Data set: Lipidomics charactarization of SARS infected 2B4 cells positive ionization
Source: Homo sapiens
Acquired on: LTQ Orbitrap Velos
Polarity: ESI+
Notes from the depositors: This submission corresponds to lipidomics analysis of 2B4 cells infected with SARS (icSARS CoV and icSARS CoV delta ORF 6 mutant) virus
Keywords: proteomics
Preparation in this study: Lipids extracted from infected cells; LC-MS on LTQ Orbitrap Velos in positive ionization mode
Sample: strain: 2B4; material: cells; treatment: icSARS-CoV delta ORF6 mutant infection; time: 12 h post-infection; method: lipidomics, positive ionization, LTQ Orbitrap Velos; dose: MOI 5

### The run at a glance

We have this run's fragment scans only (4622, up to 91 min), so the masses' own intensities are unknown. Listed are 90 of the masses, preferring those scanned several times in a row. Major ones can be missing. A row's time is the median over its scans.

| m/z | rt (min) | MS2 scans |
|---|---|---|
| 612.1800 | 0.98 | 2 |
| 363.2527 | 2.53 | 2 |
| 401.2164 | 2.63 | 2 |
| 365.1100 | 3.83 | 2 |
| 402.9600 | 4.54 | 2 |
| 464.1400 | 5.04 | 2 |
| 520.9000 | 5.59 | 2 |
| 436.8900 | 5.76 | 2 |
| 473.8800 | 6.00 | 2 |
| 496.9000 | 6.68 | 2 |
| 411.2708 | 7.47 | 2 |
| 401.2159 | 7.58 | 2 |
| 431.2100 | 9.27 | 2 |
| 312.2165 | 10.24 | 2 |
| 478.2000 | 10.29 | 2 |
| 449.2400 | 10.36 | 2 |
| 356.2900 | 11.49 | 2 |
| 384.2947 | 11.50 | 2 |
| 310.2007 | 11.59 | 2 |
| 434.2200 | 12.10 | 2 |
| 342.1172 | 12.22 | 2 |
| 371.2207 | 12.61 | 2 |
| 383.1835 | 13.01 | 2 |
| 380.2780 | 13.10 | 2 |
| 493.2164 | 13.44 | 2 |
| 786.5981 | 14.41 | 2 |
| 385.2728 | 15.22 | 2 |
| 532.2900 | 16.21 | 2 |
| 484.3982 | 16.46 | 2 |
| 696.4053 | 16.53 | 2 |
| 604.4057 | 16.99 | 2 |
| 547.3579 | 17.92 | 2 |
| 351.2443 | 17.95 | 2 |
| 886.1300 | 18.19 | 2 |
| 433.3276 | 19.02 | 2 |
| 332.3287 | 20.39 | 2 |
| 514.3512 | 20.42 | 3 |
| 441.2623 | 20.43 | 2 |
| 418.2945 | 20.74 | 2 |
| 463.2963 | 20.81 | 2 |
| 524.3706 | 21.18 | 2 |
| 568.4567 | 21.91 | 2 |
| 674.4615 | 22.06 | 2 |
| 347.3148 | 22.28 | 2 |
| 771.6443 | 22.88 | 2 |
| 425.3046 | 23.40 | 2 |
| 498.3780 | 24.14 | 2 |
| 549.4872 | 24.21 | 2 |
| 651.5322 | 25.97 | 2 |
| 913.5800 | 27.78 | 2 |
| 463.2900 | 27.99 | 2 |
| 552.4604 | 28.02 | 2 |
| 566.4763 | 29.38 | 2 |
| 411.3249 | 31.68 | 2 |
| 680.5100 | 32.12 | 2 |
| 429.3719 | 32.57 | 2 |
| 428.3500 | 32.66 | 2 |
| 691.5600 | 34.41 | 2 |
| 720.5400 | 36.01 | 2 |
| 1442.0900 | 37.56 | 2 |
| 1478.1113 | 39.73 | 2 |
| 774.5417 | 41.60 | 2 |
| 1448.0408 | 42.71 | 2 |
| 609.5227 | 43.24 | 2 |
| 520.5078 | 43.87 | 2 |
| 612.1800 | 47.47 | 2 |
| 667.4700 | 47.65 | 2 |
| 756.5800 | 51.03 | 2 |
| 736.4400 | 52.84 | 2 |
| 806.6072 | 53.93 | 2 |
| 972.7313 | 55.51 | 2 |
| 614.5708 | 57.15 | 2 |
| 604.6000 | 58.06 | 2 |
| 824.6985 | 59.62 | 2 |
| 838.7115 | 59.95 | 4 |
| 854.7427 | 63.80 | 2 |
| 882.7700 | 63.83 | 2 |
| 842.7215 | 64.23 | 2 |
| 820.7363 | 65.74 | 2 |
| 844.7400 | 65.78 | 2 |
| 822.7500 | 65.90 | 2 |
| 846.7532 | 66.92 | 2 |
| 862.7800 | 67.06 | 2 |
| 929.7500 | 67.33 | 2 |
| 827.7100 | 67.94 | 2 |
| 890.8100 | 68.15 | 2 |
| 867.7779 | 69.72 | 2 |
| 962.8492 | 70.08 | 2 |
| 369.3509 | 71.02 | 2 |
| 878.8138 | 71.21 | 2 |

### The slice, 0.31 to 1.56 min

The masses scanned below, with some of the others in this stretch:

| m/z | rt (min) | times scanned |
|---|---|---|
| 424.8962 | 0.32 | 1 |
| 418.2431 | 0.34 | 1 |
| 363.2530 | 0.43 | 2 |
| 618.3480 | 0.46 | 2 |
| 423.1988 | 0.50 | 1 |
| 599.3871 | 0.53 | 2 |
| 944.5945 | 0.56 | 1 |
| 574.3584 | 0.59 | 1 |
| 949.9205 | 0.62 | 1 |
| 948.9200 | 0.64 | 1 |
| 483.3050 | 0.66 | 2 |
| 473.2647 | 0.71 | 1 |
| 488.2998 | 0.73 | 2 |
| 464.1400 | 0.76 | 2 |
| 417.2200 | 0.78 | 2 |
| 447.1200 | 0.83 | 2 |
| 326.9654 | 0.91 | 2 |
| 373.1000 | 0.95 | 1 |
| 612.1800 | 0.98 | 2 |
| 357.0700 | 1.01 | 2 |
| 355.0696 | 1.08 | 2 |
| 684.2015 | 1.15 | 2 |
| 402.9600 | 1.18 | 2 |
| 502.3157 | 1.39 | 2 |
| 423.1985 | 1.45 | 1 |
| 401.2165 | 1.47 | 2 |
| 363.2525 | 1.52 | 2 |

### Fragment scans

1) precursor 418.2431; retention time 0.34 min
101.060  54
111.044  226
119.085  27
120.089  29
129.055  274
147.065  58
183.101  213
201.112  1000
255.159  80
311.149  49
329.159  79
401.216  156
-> Ion formula C20H36NO8+; adduct and structure open. Confidence 1.00.
Assigned peaks: 101.060 C5H9O2+; 111.044 C6H7O2+; 129.055 C6H9O3+; 147.065 C6H11O4+; 183.101 C10H15O3+; 201.112 C10H17O4+; 255.159 C14H23O4+ (loss of C6H13NO4); 329.159 C16H25O7+ (loss of C4H11NO); 401.216 C20H33O8+ (loss of NH3)

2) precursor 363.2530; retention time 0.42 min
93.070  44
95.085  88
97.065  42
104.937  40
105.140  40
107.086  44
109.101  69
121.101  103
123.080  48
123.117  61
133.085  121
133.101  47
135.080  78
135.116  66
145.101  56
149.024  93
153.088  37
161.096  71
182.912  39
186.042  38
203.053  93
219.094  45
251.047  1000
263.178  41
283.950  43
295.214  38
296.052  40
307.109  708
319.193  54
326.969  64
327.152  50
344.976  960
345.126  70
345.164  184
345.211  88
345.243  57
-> Best ion formula, uncertain: C22H35O4+. This scan alone may not settle the call.

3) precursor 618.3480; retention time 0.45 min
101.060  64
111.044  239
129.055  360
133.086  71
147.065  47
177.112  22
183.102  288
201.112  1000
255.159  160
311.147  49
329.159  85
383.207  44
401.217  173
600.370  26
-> [M+NH4]+ of C30H48O12: (AA-BD)3 cyclic, O=C1CCCCC(=O)OCCCCOC(=O)CCCCC(=O)OCCCCOC(=O)CCCCC(=O)OCCCCO1, or an isomer much like it. Confidence 0.93. Class: Carboxylic acids and derivatives.
Chance of each structure for C30H48O12 [M+NH4]+: (AA-BD)3 cyclic, O=C1CCCCC(=O)OCCCCOC(=O)CCCCC(=O)OCCCCOC(=O)CCCCC(=O)OCCCCO1: 0.41; not listed: 0.59
Assigned peaks: 101.060 C5H9O2+; 111.044 C6H7O2+; 129.055 C6H9O3+; 133.086 C6H13O3+; 147.065 C6H11O4+; 183.102 C10H15O3+; 201.112 C10H17O4+; 255.159 C14H23O4+; 311.147 C16H23O6+; 329.159 C16H25O7+; 383.207 C20H31O7+; 401.217 C20H33O8+

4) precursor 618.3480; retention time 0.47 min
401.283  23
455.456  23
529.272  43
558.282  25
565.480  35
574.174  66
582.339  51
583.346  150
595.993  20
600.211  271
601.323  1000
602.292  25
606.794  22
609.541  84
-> Best ion formula, uncertain: C31H48N5O8+. Confidence 0.53.
Assigned peaks: 601.323 C31H45N4O8+ (loss of NH3)

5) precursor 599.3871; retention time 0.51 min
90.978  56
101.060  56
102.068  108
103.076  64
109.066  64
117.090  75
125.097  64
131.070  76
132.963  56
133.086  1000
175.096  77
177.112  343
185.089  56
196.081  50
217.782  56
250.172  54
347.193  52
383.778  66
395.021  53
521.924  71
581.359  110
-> Low-mass fragments fit 133.086 C6H13O3+, 131.070 C6H11O3+, 125.097 C8H13O+, 103.076 C5H11O2+, 101.060 C5H9O2+. Often a marker: 133.086 (polyethylene glycol unit); isomers are possible.

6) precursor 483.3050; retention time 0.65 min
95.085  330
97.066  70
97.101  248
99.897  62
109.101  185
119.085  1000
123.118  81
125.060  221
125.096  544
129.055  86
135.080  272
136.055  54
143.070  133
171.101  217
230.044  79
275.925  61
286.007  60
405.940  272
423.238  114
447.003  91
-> Candidate ion formulas, none certain: C25H43N2O7+ 0.47. Low-mass fragments fit 171.101 C9H15O3+, 129.055 C6H9O3+, 125.096 C8H13O+, 125.060 C7H9O2+, 119.085 C9H11+, 109.101 C8H13+, 97.101 C7H13+, 95.085 C7H11+.

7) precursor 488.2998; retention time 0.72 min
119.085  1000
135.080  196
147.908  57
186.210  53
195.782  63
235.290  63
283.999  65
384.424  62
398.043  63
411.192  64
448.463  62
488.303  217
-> Best ion formula, uncertain: C28H42NO6+. Confidence 0.71.
Assigned peaks: 119.085 C9H11+; 135.080 C9H11O+; 488.303 precursor

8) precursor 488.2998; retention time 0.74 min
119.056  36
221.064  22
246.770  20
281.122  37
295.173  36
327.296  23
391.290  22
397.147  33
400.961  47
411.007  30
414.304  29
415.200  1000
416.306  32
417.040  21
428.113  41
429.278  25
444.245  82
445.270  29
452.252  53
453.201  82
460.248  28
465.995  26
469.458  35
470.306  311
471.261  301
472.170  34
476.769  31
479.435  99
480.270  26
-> Best ion formula, uncertain: C28H42NO6+. This scan alone may not settle the call.

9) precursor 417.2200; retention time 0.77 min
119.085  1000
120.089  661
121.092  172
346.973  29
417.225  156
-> Candidate ion formulas, none certain: C23H33N2O3S+ 0.11. Low-mass fragments fit 119.085 C9H11+.

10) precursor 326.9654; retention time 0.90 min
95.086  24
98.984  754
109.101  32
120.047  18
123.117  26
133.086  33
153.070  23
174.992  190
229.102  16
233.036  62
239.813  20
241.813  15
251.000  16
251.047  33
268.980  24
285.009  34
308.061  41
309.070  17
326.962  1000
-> Not annotated.

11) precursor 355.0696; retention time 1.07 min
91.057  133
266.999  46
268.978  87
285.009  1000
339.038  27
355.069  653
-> Likely siloxane background ion. Confidence 0.95.

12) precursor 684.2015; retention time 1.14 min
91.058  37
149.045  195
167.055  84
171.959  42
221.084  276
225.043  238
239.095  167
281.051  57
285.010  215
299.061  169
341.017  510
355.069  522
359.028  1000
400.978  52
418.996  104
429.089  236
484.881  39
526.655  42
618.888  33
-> Likely siloxane background ion. Confidence 0.95.

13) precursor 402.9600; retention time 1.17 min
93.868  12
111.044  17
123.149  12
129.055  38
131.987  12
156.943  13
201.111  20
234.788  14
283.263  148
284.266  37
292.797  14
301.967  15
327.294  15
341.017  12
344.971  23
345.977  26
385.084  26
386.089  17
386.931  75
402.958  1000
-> Low-mass fragments fit 129.055 C6H9O3+, 111.044 C6H7O2+.

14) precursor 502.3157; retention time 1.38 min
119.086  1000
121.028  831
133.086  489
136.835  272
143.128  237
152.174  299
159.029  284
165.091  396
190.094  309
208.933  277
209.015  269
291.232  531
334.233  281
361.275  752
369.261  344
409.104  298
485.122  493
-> Best ion formula, uncertain: C29H44NO6+. This scan alone may not settle the call. Confidence 0.68.
Assigned peaks: 119.086 C9H11+; 121.028 C7H5O2+; 159.029 C6H7O5+; 165.091 C10H13O2+; 291.232 C19H31O2+; 361.275 C23H37O3+ (loss of C6H7NO3)

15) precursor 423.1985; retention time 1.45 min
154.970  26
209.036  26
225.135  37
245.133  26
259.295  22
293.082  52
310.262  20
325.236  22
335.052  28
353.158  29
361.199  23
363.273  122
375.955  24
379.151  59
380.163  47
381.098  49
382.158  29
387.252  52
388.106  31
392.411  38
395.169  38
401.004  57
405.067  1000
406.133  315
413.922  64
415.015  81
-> Ion formula C20H32NaO8+; adduct and structure open. Another ion of the same compound would help confirm this. Some main peaks are unassigned, so the spectrum may be mixed.

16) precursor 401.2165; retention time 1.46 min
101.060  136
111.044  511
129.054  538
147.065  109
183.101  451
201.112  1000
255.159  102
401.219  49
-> Ion formula C20H33O8+; adduct and structure open. Confidence 1.00. Class: Carboxylic acids and derivatives.
Assigned peaks: 101.060 C5H9O2+; 111.044 C6H7O2+; 129.054 C6H9O3+; 147.065 C6H11O4+; 183.101 C10H15O3+; 201.112 C10H17O4+; 255.159 C14H23O4+ (loss of C6H10O4); 401.219 precursor

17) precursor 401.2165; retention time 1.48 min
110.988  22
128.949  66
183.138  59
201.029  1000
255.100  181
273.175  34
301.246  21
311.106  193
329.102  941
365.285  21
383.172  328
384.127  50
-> Ion formula C20H33O8+; adduct and structure open. This scan alone may not settle the call. Some main peaks are unassigned, so the spectrum may be mixed.

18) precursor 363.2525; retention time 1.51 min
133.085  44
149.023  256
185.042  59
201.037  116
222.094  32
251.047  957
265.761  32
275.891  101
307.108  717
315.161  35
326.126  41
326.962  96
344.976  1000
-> Best ion formula, uncertain: C22H35O4+. Some main peaks are unassigned, so the spectrum may be mixed.

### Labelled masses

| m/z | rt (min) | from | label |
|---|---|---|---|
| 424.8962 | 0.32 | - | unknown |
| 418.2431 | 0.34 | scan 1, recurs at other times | C20H36NO8+ (perhaps background, or a peak's tail) |
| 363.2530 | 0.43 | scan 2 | tentatively C22H35O4+ |
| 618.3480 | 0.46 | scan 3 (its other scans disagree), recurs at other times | (AA-BD)3 cyclic or an isomer, C30H48O12 [M+NH4]+, usually a lab contaminant (perhaps background, or a peak's tail) |
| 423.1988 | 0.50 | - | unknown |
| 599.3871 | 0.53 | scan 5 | unknown |
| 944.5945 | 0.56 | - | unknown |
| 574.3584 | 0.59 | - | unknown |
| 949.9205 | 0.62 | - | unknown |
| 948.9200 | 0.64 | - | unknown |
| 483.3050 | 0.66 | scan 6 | unknown |
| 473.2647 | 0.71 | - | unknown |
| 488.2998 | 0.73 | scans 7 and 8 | tentatively C28H42NO6+ |
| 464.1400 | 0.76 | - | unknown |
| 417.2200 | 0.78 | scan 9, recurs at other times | unknown (perhaps background, or a peak's tail) |
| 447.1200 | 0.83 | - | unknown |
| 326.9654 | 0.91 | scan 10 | unknown |
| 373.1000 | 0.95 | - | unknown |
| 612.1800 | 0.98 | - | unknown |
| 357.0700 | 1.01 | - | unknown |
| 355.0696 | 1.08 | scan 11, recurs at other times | probably a siloxane background ion (perhaps background, or a peak's tail) |
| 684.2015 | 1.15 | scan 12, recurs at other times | probably a siloxane background ion (perhaps background, or a peak's tail) |
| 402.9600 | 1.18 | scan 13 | unknown |
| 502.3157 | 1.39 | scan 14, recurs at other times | tentatively C29H44NO6+ (perhaps background, or a peak's tail) |
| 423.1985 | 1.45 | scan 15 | probably C20H32NaO8+ (the spectrum may be mixed) |
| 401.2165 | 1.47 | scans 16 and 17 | C20H33O8+ |
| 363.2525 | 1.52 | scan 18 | tentatively C22H35O4+ (the spectrum may be mixed) |